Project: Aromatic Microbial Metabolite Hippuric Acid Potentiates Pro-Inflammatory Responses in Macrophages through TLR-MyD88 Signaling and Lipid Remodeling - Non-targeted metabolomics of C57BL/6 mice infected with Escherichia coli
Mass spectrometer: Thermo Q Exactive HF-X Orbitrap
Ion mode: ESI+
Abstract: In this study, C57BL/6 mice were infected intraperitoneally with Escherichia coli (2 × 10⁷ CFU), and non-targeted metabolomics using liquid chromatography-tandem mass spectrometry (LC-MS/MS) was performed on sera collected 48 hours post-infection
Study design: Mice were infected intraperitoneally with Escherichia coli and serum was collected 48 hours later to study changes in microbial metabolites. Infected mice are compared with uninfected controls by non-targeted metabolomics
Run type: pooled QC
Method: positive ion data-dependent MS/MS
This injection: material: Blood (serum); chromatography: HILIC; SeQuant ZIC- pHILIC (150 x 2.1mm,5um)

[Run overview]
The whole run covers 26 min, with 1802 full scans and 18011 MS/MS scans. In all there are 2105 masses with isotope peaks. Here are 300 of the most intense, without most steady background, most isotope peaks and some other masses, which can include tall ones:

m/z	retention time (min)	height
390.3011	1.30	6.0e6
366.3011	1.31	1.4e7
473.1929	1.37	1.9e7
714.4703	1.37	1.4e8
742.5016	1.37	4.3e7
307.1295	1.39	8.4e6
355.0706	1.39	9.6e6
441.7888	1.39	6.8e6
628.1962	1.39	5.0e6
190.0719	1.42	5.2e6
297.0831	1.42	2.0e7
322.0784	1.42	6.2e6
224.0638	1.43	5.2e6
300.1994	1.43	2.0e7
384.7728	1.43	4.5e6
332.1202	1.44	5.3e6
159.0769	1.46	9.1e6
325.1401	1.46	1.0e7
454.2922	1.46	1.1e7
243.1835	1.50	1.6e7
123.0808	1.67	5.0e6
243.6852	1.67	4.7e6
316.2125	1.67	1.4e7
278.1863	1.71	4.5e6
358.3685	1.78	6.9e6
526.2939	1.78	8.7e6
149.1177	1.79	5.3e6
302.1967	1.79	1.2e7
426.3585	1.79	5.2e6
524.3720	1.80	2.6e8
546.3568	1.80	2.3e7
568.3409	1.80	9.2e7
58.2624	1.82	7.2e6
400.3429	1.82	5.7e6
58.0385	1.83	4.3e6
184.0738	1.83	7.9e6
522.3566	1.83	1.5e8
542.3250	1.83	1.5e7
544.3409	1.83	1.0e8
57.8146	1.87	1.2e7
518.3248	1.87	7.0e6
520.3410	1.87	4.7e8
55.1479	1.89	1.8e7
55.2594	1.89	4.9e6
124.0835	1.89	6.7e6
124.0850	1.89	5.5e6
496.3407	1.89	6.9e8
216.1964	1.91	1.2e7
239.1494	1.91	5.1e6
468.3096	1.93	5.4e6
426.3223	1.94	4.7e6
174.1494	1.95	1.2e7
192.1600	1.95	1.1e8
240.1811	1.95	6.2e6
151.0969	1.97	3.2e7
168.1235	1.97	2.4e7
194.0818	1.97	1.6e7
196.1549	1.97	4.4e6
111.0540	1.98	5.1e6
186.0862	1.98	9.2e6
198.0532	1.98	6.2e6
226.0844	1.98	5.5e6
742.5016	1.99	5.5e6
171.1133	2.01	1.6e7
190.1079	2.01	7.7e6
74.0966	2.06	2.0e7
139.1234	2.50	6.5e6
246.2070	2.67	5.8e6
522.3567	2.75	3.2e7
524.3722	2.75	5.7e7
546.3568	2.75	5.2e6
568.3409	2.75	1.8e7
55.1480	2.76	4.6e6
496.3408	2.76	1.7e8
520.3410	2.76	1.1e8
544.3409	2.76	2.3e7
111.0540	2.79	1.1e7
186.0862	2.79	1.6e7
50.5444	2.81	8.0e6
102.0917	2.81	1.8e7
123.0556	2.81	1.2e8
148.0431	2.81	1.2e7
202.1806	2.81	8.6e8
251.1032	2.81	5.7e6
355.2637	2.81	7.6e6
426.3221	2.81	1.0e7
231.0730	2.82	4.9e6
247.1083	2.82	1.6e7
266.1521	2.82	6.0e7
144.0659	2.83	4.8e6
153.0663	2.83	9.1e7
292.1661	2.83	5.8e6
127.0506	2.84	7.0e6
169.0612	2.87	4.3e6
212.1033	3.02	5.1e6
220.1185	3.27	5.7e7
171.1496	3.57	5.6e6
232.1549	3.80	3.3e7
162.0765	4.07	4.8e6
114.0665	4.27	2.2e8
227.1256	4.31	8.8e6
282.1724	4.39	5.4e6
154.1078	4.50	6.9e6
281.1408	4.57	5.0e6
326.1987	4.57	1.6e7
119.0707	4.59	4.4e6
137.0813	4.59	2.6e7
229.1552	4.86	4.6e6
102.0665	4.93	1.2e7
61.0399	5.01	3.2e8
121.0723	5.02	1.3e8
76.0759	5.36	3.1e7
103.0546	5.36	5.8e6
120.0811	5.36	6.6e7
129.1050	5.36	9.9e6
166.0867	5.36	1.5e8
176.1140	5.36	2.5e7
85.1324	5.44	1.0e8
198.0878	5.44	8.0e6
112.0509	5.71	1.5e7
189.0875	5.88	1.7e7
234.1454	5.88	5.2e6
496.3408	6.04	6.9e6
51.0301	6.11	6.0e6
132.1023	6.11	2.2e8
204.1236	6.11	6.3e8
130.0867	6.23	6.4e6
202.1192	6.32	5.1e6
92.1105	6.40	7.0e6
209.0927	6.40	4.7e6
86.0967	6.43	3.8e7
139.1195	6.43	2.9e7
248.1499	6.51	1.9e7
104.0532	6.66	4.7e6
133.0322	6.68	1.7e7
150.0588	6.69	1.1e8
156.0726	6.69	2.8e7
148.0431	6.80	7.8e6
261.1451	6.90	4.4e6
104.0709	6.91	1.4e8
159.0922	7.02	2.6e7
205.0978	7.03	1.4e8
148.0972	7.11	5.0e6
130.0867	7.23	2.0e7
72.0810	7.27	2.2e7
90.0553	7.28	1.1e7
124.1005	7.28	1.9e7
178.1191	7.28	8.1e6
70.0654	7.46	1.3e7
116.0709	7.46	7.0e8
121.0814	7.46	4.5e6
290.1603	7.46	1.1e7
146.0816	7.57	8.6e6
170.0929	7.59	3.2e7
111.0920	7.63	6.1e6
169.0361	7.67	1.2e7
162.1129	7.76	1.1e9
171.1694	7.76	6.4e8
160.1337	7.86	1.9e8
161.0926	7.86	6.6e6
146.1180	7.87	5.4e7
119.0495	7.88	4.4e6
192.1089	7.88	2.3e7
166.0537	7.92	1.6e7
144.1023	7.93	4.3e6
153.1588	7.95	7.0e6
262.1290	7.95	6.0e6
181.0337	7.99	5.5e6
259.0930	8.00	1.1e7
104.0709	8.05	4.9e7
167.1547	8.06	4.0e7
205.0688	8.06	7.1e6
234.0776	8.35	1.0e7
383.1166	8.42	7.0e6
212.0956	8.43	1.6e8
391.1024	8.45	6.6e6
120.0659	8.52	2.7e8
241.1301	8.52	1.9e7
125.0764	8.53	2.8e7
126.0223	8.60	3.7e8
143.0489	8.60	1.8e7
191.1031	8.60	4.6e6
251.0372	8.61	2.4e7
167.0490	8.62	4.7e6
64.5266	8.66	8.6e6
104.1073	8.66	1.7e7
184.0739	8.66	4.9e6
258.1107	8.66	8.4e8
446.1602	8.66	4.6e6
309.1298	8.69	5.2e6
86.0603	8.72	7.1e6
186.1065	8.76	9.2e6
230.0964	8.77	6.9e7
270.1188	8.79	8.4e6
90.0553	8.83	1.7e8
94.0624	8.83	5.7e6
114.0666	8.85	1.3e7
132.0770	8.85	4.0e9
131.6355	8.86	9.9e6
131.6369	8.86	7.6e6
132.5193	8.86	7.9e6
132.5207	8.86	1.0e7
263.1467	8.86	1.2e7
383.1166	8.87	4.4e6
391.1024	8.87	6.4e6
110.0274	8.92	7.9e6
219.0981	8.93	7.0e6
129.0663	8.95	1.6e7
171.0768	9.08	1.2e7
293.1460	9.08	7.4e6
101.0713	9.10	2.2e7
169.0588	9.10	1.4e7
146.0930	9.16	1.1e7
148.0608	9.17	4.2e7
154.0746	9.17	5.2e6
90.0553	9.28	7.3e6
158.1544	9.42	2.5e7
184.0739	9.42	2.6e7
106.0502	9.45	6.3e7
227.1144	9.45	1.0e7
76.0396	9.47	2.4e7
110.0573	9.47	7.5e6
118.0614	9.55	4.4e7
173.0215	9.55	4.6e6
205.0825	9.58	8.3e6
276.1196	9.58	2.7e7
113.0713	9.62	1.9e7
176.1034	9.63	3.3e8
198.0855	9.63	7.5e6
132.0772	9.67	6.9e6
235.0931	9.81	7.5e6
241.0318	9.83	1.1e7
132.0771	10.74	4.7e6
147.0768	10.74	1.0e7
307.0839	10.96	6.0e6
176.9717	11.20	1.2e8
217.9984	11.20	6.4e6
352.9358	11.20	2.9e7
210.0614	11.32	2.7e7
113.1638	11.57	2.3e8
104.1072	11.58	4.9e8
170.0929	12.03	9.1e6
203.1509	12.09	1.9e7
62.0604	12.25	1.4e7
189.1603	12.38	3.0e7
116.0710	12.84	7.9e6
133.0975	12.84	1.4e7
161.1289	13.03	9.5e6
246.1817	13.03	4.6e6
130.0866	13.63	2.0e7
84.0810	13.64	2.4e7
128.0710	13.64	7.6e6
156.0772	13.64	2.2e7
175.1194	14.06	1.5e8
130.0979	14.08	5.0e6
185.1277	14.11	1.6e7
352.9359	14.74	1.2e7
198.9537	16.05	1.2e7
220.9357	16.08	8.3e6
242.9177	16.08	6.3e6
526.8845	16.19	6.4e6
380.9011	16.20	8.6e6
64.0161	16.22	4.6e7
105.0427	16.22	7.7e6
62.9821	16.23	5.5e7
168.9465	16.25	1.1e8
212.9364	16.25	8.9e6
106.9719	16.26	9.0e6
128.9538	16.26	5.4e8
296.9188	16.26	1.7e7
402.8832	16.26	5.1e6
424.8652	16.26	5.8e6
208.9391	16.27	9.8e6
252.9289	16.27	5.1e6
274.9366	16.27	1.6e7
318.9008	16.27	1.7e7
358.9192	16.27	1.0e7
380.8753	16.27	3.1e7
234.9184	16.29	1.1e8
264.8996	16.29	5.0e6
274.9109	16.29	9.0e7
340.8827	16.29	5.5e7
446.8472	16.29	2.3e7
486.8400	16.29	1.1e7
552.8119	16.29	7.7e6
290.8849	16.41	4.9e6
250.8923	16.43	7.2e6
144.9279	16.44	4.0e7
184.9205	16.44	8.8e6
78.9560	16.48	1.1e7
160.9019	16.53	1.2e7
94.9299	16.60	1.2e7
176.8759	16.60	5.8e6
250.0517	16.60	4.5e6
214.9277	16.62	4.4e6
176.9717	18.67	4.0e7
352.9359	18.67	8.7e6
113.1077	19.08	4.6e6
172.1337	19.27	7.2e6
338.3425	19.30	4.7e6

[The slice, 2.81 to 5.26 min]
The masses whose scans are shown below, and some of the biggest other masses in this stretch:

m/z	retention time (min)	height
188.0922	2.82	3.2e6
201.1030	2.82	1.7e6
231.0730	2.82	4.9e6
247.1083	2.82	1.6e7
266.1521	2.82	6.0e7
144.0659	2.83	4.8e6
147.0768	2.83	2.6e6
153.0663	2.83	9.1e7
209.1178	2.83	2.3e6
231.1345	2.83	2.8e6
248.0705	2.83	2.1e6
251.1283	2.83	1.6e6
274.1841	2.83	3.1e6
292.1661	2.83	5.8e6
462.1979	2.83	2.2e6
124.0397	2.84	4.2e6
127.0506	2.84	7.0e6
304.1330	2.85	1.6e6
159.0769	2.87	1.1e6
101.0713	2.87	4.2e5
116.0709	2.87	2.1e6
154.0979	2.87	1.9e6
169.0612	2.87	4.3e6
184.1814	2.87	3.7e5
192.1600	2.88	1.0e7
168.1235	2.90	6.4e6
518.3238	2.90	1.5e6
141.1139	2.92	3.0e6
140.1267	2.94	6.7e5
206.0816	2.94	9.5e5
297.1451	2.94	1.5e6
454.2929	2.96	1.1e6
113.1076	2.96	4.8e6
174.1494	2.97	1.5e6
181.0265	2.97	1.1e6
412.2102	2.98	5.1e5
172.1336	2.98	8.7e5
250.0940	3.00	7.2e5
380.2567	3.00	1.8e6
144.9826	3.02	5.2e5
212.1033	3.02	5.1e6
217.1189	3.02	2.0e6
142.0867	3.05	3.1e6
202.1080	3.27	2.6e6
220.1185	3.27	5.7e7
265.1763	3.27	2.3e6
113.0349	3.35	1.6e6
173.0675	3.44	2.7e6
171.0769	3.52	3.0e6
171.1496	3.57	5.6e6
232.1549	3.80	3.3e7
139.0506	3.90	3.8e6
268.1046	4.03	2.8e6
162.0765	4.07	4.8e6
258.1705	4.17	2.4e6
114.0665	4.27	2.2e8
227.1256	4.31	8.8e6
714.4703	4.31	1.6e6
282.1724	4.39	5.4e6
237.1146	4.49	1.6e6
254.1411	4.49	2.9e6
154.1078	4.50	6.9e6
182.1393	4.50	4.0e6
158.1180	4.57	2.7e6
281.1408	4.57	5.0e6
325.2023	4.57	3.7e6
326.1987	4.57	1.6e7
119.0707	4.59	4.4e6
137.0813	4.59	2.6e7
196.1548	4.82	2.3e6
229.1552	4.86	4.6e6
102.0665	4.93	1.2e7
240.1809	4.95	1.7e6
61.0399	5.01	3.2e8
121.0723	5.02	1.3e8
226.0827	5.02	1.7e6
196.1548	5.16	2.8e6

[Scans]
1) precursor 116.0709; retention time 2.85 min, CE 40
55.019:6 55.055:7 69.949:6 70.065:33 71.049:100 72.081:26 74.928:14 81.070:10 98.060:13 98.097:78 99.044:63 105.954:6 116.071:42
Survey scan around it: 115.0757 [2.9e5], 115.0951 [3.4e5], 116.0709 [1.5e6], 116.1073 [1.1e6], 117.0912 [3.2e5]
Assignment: C5H10NO2+; most likely C5H9NO2 as [M+H]+. No structure assigned. Estimated probability 0.88.
Annotated peaks: 55.019 C3H3O+ (loss of C2H7NO); 55.055 C4H7+ (loss of CH3NO2); 70.065 C4H8N+ (loss of CH2O2); 71.049 C4H7O+ (loss of CH3NO); 72.081 C4H10N+ (loss of CO2); 98.060 C5H8NO+ (loss of H2O); 99.044 C5H7O2+ (loss of NH3); 116.071 C5H10NO2+ precursor
Structure candidates for C5H9NO2 [M+H]+, most likely first: 0.16 Proline, O=C(O)C1CCCN1; 0.07 2-iminopentanoic acid, CCCC(=N)C(=O)O; 0.07 2-imino-3-methylbutanoic acid, CC(C)C(=N)C(=O)O; 0.70 none of these

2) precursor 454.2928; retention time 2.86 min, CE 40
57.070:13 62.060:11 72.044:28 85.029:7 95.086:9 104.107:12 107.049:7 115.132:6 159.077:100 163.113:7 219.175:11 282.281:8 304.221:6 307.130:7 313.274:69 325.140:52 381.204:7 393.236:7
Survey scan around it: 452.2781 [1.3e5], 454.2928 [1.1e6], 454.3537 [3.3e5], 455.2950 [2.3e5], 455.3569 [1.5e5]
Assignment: LPE 16:0, C21H44NO7P, [M+H]+; lysophosphatidylethanolamine by its class-specific fragments. Branching and the place of the chain on the backbone are not determined.
Annotated peaks: 57.070 C4H9+; 62.060 C2H8NO+; 72.044 C3H6NO+; 85.029 C4H5O2+; 95.086 C7H11+; 107.049 C7H7O+; 163.113 C11H15O+; 219.175 C15H23O+; 282.281 C18H36NO+; 313.274 C19H37O3+; 381.204 C17H34O7P+ (loss of C4H11N)

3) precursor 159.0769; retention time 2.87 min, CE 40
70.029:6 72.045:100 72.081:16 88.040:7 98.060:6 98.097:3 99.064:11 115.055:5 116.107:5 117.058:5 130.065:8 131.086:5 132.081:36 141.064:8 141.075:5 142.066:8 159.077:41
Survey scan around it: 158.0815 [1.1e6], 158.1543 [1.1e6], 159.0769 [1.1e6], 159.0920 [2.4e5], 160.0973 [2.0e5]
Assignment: Best ion formula, uncertain: C6H11N2O3+. The call may need more than this one scan. Estimated probability 0.83.
Annotated peaks: 70.029 C3H4NO+ (loss of C3H7NO2); 72.045 C3H6NO+ (loss of C3H5NO2); 72.081 C4H10N+ (loss of C2HNO3); 88.040 C3H6NO2+ (loss of C3H5NO); 98.060 C5H8NO+ (loss of CH3NO2); 159.077 C6H11N2O3+ precursor

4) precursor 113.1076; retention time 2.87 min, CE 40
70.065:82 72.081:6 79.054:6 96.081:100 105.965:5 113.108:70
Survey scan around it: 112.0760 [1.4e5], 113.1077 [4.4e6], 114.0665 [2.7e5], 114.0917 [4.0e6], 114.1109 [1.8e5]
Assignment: The ion is C6H13N2+. Estimated probability 1.00.
Annotated peaks: 70.065 C4H8N+ (loss of C2H5N); 72.081 C4H10N+ (loss of C2H3N); 96.081 C6H10N+ (loss of NH3); 113.108 C6H13N2+ precursor

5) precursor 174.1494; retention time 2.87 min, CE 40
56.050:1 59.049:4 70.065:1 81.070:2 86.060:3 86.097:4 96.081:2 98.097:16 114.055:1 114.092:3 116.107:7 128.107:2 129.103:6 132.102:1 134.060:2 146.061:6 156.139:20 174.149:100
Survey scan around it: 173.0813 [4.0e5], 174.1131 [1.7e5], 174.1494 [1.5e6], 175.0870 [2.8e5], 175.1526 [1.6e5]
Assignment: The ion is C9H20NO2+. Estimated probability 1.00.
Annotated peaks: 56.050 C3H6N+; 59.049 C3H7O+; 70.065 C4H8N+; 81.070 C6H9+; 86.060 C4H8NO+ (loss of C5H12O); 86.097 C5H12N+ (loss of C4H8O2); 96.081 C6H10N+; 98.097 C6H12N+ (loss of C3H8O2); 114.092 C6H12NO+ (loss of C3H8O); 116.107 C6H14NO+ (loss of C3H6O); 128.107 C7H14NO+ (loss of C2H6O); 132.102 C6H14NO2+ (loss of C3H6); 156.139 C9H18NO+ (loss of H2O); 174.149 C9H20NO2+ precursor

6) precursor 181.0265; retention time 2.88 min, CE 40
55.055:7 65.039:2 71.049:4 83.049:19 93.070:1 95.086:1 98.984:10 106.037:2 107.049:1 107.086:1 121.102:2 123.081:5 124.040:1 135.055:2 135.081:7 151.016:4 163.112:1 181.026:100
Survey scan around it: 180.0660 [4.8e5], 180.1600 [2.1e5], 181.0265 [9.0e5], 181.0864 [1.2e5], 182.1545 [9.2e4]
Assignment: The ion is C5H10O5P+. This ion alone may not settle the call. Estimated probability 0.92.
Annotated peaks: 55.055 C4H7+; 65.039 C5H5+; 71.049 C4H7O+; 83.049 C5H7O+ (loss of H3PO4); 98.984 H4O4P+ (loss of C5H6O); 151.016 C4H8O4P+ (loss of CH2O); 181.026 C5H10O5P+ precursor

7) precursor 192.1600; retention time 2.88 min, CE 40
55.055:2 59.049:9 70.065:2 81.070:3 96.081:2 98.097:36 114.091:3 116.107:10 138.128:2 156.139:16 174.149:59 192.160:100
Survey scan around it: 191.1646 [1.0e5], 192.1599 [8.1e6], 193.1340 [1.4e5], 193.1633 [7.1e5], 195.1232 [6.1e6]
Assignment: Level 2: Triisopropanolamine | C9H21NO3 | [M+H]+ | CC(O)CN(CC(C)O)CC(C)O.
Annotated peaks: 59.049 C3H7O+; 81.070 C6H9+; 96.081 C6H10N+; 98.097 C6H12N+; 114.091 C6H12NO+; 116.107 C6H14NO+ (loss of C3H8O2); 138.128 C9H16N+ (loss of 3 H2O); 156.139 C9H18NO+ (loss of 2 H2O); 174.149 C9H20NO2+ (loss of H2O); 192.160 C9H22NO3+ precursor

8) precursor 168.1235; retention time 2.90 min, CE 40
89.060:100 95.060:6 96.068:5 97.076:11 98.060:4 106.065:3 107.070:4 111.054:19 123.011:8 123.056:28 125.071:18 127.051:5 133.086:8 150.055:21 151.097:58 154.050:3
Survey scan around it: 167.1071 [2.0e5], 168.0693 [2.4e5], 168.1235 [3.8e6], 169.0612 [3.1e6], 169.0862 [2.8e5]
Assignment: C6H18NO4+; most likely C6H14O4 as [M+NH4]+. No structure assigned. Estimated probability 0.96. Class: Organooxygen compounds.
Annotated peaks: 89.060 C4H9O2+; 133.086 C6H13O3+ (loss of H2O + NH3); 151.097 C6H15O4+ (loss of NH3)
Structure candidates for C6H14O4 [M+NH4]+, most likely first: 0.55 Triethylene glycol, OCCOCCOCCO; 0.45 none of these

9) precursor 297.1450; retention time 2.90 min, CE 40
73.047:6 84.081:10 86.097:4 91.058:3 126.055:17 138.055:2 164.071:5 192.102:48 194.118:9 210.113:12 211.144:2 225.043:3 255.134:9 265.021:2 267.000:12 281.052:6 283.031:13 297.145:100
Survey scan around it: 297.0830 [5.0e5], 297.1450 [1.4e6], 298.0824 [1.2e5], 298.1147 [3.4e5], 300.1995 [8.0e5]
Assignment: C14H21N2O5+; most likely C14H20N2O5 as [M+H]+. No structure assigned. Estimated probability 0.94. Class: Carboxylic acids and derivatives.
Annotated peaks: 84.081 C5H10N+; 86.097 C5H12N+; 126.055 C6H8NO2+; 138.055 C7H8NO2+; 164.071 C9H10NO2+; 192.102 C11H14NO2+; 194.118 C11H16NO2+; 210.113 C11H16NO3+ (loss of C3H5NO2); 255.134 C12H19N2O4+ (loss of C2H2O); 297.145 C14H21N2O5+ precursor
Structure candidates for C14H20N2O5 [M+H]+, most likely first: 0.07 CC(=O)NC(CCCCn1cc(O)c(=O)cc1C)C(=O)O (in silico); 0.05 CC(=O)NC(CCCCn1ccc(=O)c(O)c1C)C(=O)O (in silico); 0.04 CC(=O)NC(CCCCNCC(=O)c1ccco1)C(=O)O (in silico); 0.84 none of these

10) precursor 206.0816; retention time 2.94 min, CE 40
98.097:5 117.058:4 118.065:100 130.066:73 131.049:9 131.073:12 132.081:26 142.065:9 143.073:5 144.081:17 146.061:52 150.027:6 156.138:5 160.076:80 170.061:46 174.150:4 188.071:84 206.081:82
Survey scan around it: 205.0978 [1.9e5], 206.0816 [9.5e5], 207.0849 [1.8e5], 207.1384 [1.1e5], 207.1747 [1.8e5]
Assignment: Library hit: Indolelactic acid; C11H11NO3; [M+H]+; O=C(O)C(O)Cc1c[nH]c2ccccc12. Compound class: Organoheterocyclic compounds > Indoles and derivatives.
Annotated peaks: 118.065 C8H8N+ from *c1c[nH]c2ccccc12; 130.066 C9H8N+ indolylmethyl (quinolinium); 131.073 C9H9N+•; 132.081 C9H10N+ from *Cc1c[nH]c2ccccc12; 142.065 C10H8N+ (loss of CH2O2 + H2O); 144.081 C10H10N+ (loss of CH2O3); 146.061 C9H8NO+ (loss of C2H4O2); 160.076 C10H10NO+ (loss of CH2O2); 170.061 C11H8NO+ (loss of 2 H2O); 188.071 C11H10NO2+ (loss of H2O); 206.081 C11H12NO3+ precursor

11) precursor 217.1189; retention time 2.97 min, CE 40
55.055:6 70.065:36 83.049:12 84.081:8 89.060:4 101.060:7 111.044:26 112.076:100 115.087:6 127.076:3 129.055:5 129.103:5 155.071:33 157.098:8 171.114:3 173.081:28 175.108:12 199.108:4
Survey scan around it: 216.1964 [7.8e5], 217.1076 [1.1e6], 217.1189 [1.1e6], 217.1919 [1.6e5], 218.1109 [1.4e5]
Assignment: Tentative: 2,5-Bis(acetylamino)pentanoic acid (C9H16N2O4, [M+H]+), C(C)(=O)NC(CCCNC(C)=O)C(=O)O, or a close isomer. Compound class: Organic acids and derivatives > Carboxylic acids and derivatives.
Annotated peaks: 70.065 C4H8N+; 84.081 C5H10N+; 111.044 C6H7O2+; 112.076 C6H10NO+; 115.087 C5H11N2O+; 129.103 C6H13N2O+ (loss of C3H4O3); 155.071 C8H11O3+ (loss of CH6N2O); 157.098 C7H13N2O2+ (loss of C2H4O2); 171.114 C8H15N2O2+ (loss of CH2O2); 173.081 C8H13O4+ (loss of CH4N2); 175.108 C7H15N2O3+ (loss of C2H2O); 199.108 C9H15N2O3+ (loss of H2O)

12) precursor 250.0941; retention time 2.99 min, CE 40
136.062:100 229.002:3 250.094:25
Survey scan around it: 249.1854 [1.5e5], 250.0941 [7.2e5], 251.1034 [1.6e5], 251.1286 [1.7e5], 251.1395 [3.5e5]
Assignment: Level 4: C10H11N5O3 | [M+H]+.
Annotated peaks: 136.062 C5H6N5+; 250.094 C10H12N5O3+ precursor

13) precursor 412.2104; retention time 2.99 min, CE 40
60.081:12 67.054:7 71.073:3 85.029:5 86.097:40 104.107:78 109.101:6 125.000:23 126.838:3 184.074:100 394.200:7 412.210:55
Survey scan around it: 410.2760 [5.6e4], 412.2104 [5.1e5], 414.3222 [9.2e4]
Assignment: A weak lead: LPC 9:1;O, C17H34NO8P, [M+H]+. Estimated probability 0.76.
Annotated peaks: 60.081 C3H10N+; 67.054 C5H7+; 85.029 C4H5O2+; 86.097 C5H12N+; 104.107 C5H14NO+; 109.101 C8H13+; 125.000 C2H6O4P+; 184.074 C5H15NO4P+; 394.200 C17H33NO7P+ (loss of H2O); 412.210 C17H35NO8P+ precursor

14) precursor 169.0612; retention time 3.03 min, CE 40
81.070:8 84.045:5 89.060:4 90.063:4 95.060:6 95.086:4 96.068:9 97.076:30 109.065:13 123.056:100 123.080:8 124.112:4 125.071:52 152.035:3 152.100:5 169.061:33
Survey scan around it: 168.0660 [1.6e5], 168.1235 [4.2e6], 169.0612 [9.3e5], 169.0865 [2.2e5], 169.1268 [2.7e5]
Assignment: C7H9N2O3+; most likely C7H8N2O3 as [M+H]+. No structure assigned. Estimated probability 0.95.
Annotated peaks: 81.070 C6H9+ (loss of CN2O3); 84.045 C4H6NO+ (loss of C3H3NO2); 95.060 C5H7N2+ (loss of C2H2O3); 97.076 C5H9N2+ (loss of C2O3); 123.056 C6H7N2O+ (loss of CH2O2); 125.071 C6H9N2O+ (loss of CO2); 169.061 C7H9N2O3+ precursor

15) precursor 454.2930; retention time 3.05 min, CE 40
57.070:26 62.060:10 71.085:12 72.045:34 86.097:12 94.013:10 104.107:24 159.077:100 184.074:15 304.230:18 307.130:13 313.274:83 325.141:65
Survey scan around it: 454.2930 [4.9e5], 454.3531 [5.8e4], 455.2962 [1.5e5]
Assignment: The ion is best explained as C21H45NO7P+.
Annotated peaks: 57.070 C4H9+; 62.060 C2H8NO+; 71.085 C5H11+; 72.045 C3H6NO+; 86.097 C5H12N+; 94.013 CH4NO4+; 104.107 C5H14NO+; 184.074 C5H15NO4P+; 313.274 C19H37O3+

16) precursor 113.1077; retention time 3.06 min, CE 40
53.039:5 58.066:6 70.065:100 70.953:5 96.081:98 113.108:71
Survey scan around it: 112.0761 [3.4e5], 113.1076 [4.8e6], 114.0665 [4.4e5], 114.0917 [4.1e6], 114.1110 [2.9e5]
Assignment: The ion is C6H13N2+. Estimated probability 1.00.
Annotated peaks: 53.039 C4H5+ (loss of C2H8N2); 58.066 C3H8N+ (loss of C3H5N); 70.065 C4H8N+ (loss of C2H5N); 96.081 C6H10N+ (loss of NH3); 113.108 C6H13N2+ precursor

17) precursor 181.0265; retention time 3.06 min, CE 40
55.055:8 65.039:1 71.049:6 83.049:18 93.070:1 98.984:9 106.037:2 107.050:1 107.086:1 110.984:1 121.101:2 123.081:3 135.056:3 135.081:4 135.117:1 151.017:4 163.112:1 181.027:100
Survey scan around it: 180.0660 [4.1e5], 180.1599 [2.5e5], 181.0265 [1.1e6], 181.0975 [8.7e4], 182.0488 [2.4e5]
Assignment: The ion is C5H10O5P+. Estimated probability 0.96.
Annotated peaks: 55.055 C4H7+; 65.039 C5H5+; 71.049 C4H7O+; 83.049 C5H7O+ (loss of H3PO4); 98.984 H4O4P+ (loss of C5H6O); 110.984 CH4O4P+ (loss of C4H6O); 151.017 C4H8O4P+ (loss of CH2O); 181.027 C5H10O5P+ precursor
Structure candidates for C5H9O5P [M+H]+, most likely first: 0.31 O=P12OCC(CO)(CO1)CO2; 0.06 O=P1(O)OCC2(COC2)CO1 (in silico); 0.63 none of these

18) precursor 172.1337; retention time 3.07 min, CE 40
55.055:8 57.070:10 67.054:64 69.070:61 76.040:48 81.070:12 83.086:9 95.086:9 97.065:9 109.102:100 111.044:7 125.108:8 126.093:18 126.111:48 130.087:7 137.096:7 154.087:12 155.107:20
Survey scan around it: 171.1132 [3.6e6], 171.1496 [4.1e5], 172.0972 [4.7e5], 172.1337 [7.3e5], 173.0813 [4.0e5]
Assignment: The ion is C9H18NO2+. Estimated probability 1.00.
Annotated peaks: 55.055 C4H7+; 57.070 C4H9+; 67.054 C5H7+; 69.070 C5H9+; 81.070 C6H9+ (loss of C3H9NO2); 83.086 C6H11+ (loss of C3H7NO2); 95.086 C7H11+ (loss of C2H7NO2); 97.065 C6H9O+ (loss of C3H9NO); 109.102 C8H13+ (loss of CH5NO2); 137.096 C9H13O+ (loss of H2O + NH3); 155.107 C9H15O2+ (loss of NH3)

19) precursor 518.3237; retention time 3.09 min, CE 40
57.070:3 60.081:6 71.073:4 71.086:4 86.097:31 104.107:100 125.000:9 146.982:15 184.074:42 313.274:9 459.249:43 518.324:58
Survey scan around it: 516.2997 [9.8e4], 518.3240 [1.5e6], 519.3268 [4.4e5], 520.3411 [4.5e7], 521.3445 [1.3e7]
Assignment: Level 3: C24H50NO7P | [M+Na]+ | LPC 16:0 or isomer. Branching and the place of the chain on the backbone are not determined. Class: lysophosphatidylcholine.
Annotated peaks: 57.070 C4H9+; 60.081 C3H10N+; 71.086 C5H11+; 86.097 C5H12N+; 104.107 C5H14NO+; 146.982 C2H5NaO4P+; 313.274 C19H37O3+; 459.249 C21H41NaO7P+ (loss of C3H9N); 518.324 C24H50NNaO7P+ precursor

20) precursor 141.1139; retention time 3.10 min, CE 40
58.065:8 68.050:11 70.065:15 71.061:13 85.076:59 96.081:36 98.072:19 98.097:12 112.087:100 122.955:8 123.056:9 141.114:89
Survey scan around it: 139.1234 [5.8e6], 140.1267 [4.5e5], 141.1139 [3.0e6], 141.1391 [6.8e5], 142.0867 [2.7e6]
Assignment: C6H13N4+; most likely C6H12N4 as [M+H]+. No structure assigned. Estimated probability 0.97. Class: Diazinanes.
Annotated peaks: 58.065 C3H8N+ (loss of C3H5N3); 68.050 C4H6N+ (loss of C2H7N3); 70.065 C4H8N+ (loss of C2H5N3); 71.061 C3H7N2+ (loss of C3H6N2); 85.076 C4H9N2+ (loss of C2H4N2); 98.072 C4H8N3+ (loss of C2H5N); 112.087 C5H10N3+ (loss of CH3N); 141.114 C6H13N4+ precursor

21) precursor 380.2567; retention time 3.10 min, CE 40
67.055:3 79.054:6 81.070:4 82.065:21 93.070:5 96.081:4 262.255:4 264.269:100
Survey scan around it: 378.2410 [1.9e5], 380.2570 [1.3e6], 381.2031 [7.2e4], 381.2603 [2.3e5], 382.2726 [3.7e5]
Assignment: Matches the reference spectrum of SPBP 18:1;O2: C18H38NO5P, ion [M+H]+. The places of the oxygens and of any double bond are not determined. (sphingoid base phosphate).
Annotated peaks: 79.054 C6H7+; 81.070 C6H9+; 82.065 C5H8N+; 93.070 C7H9+; 96.081 C6H10N+

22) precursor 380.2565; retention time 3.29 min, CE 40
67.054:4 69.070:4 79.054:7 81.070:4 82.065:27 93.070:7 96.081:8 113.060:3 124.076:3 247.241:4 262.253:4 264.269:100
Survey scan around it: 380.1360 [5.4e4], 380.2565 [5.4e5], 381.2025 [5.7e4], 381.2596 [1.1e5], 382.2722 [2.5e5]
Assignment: Lipid SPBP 18:1;O2 (C18H38NO5P, [M+H]+), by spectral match. Belongs to sphingoid base phosphate.
Annotated peaks: 67.054 C5H7+; 79.054 C6H7+; 81.070 C6H9+; 82.065 C5H8N+; 93.070 C7H9+; 96.081 C6H10N+

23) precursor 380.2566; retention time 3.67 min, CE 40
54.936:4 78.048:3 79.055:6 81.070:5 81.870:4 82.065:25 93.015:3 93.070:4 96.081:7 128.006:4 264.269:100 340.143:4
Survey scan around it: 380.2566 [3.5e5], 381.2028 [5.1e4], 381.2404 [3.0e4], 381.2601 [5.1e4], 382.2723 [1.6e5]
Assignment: SPBP 18:1;O2, C18H38NO5P, [M+H]+ (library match). The places of the oxygens and of any double bond are not determined. Belongs to sphingoid base phosphate.
Annotated peaks: 79.055 C6H7+; 81.070 C6H9+; 82.065 C5H8N+; 93.070 C7H9+; 96.081 C6H10N+

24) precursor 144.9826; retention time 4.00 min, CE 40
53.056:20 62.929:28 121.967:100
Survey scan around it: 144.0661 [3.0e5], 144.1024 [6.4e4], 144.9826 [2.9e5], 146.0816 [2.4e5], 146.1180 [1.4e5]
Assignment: Reads as inorganic or metal-containing ion. A better scan would help confirm this. Estimated probability 0.78.

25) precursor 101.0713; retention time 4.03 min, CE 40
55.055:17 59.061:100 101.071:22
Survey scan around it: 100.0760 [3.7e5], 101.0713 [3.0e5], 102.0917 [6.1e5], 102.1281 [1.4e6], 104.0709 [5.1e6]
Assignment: C4H9N2O+; most likely C4H8N2O as [M+H]+. No structure assigned. Estimated probability 0.89.
Annotated peaks: 59.061 C2H7N2+ (loss of C2H2O); 101.071 C4H9N2O+ precursor

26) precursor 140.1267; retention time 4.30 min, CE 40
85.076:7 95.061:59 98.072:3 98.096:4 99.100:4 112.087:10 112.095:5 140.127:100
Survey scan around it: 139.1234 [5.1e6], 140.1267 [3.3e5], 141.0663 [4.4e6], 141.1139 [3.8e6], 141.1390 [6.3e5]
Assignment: C8H15N2+; most likely C8H14N2 as [M+H]+. No structure assigned. The selected precursor is its M+1 isotope peak. Estimated probability 0.79.

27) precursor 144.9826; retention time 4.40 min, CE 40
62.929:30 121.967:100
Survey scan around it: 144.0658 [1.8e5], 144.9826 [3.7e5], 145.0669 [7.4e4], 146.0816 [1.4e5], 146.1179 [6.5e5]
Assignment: Reads as inorganic or metal-containing ion. Estimated probability 0.80.

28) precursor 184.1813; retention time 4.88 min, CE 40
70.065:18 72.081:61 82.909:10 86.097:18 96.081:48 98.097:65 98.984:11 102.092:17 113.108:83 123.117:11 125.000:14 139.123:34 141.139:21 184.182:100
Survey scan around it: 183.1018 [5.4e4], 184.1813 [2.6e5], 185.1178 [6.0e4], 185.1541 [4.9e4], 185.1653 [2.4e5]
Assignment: The ion is C10H22N3+. Estimated probability 0.99.
Annotated peaks: 70.065 C4H8N+; 72.081 C4H10N+; 86.097 C5H12N+ (loss of C5H10N2); 96.081 C6H10N+ (loss of C4H12N2); 98.097 C6H12N+ (loss of C4H10N2); 113.108 C6H13N2+ (loss of C4H9N); 123.117 C9H15+ (loss of CH7N3); 139.123 C8H15N2+ (loss of C2H7N); 141.139 C8H17N2+ (loss of C2H5N); 184.182 C10H22N3+ precursor
Structure candidates for C10H21N3 [M+H]+, most likely first: 0.11 N'-(3,4,5,6-tetrahydro-2H-azepin-7-yl)butane-1,4-diamine, NCCCCNC1=NCCCCC1; 0.89 none of these

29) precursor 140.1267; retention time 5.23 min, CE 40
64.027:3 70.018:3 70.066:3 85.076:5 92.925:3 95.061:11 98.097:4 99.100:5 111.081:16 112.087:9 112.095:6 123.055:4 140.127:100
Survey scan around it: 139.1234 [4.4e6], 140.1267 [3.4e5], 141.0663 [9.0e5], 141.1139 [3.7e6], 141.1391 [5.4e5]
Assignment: The ion is C8H15N2+. The selected precursor is its M+1 isotope peak.

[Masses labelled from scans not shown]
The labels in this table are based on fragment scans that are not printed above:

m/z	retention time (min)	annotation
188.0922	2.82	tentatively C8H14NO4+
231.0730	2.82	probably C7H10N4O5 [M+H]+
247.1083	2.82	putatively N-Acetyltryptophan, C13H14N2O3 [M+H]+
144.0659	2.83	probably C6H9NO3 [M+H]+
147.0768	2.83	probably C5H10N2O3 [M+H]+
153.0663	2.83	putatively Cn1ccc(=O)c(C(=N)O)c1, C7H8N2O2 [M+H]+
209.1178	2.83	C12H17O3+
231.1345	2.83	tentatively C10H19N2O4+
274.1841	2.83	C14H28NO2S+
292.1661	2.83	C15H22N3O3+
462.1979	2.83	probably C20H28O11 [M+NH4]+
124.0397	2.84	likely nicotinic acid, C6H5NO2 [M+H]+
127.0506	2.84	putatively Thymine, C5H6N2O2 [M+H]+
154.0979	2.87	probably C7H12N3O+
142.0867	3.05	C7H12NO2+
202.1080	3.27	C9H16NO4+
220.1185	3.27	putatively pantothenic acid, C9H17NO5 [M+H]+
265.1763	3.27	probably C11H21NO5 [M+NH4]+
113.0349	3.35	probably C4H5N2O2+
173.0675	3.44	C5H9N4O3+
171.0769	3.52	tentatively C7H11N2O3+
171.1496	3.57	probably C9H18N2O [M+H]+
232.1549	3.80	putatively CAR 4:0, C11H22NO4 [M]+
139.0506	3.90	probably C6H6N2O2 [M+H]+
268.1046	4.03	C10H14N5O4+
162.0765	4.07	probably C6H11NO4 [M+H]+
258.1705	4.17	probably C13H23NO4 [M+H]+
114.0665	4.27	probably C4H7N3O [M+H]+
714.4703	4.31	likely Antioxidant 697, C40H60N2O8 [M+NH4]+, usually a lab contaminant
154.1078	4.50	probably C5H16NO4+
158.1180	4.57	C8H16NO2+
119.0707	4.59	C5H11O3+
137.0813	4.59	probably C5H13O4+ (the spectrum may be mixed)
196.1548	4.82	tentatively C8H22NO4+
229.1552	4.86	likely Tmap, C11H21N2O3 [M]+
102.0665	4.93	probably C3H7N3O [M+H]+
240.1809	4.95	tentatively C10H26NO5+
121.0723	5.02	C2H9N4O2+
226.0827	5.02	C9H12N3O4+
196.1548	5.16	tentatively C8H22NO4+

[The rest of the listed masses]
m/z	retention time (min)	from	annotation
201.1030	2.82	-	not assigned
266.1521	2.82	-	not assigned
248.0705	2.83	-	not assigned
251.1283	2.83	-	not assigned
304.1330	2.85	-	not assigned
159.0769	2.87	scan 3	tentatively C6H11N2O3+
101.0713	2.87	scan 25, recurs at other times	probably C4H8N2O [M+H]+ (perhaps background, or a peak's tail)
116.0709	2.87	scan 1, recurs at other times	probably C5H9NO2 [M+H]+ (perhaps background, or a peak's tail)
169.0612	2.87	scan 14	probably C7H8N2O3 [M+H]+
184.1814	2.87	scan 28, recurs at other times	C10H22N3+ (perhaps background, or a peak's tail)
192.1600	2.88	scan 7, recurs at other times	putatively Triisopropanolamine, C9H21NO3 [M+H]+, usually a lab contaminant (perhaps background, or a peak's tail)
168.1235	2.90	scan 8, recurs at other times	probably C6H14O4 [M+NH4]+ (perhaps background, or a peak's tail)
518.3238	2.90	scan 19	tentatively LPC 16:0 or an isomer, C24H50NO7P [M+Na]+
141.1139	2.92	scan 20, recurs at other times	probably C6H12N4 [M+H]+ (perhaps background, or a peak's tail)
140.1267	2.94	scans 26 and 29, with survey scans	probably an isotope peak of 139.1234
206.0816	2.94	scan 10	putatively Indolelactic acid, C11H11NO3 [M+H]+
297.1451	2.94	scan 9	probably C14H20N2O5 [M+H]+
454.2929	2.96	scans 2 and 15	LPE 16:0, C21H44NO7P [M+H]+
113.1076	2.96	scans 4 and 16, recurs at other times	C6H13N2+ (perhaps background, or a peak's tail)
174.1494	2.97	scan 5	C9H20NO2+
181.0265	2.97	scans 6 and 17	probably C5H10O5P+
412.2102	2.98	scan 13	tentatively LPC 9:1;O, C17H34NO8P [M+H]+
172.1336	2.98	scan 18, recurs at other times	C9H18NO2+ (perhaps background, or a peak's tail)
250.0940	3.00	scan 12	probably C10H11N5O3 [M+H]+
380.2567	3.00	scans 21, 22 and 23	putatively SPBP 18:1;O2, C18H38NO5P [M+H]+
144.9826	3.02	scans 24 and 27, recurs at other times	probably an inorganic or metal-containing ion (perhaps background, or a peak's tail)
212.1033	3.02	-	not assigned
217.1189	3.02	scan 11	tentatively 2,5-Bis(acetylamino)pentanoic acid or an isomer, C9H16N2O4 [M+H]+
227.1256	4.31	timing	probably [2M+H]+ of the molecule that gives 114.0665 (C4H7N3O)
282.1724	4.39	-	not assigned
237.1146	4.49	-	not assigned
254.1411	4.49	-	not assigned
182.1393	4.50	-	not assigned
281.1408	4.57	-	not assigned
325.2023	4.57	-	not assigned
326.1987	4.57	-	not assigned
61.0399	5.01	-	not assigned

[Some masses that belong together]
- At 4.27 min, 2 masses probably come from one molecule, C4H7N3O: 114.0665 [M+H]+ and 227.1256 [2M+H]+.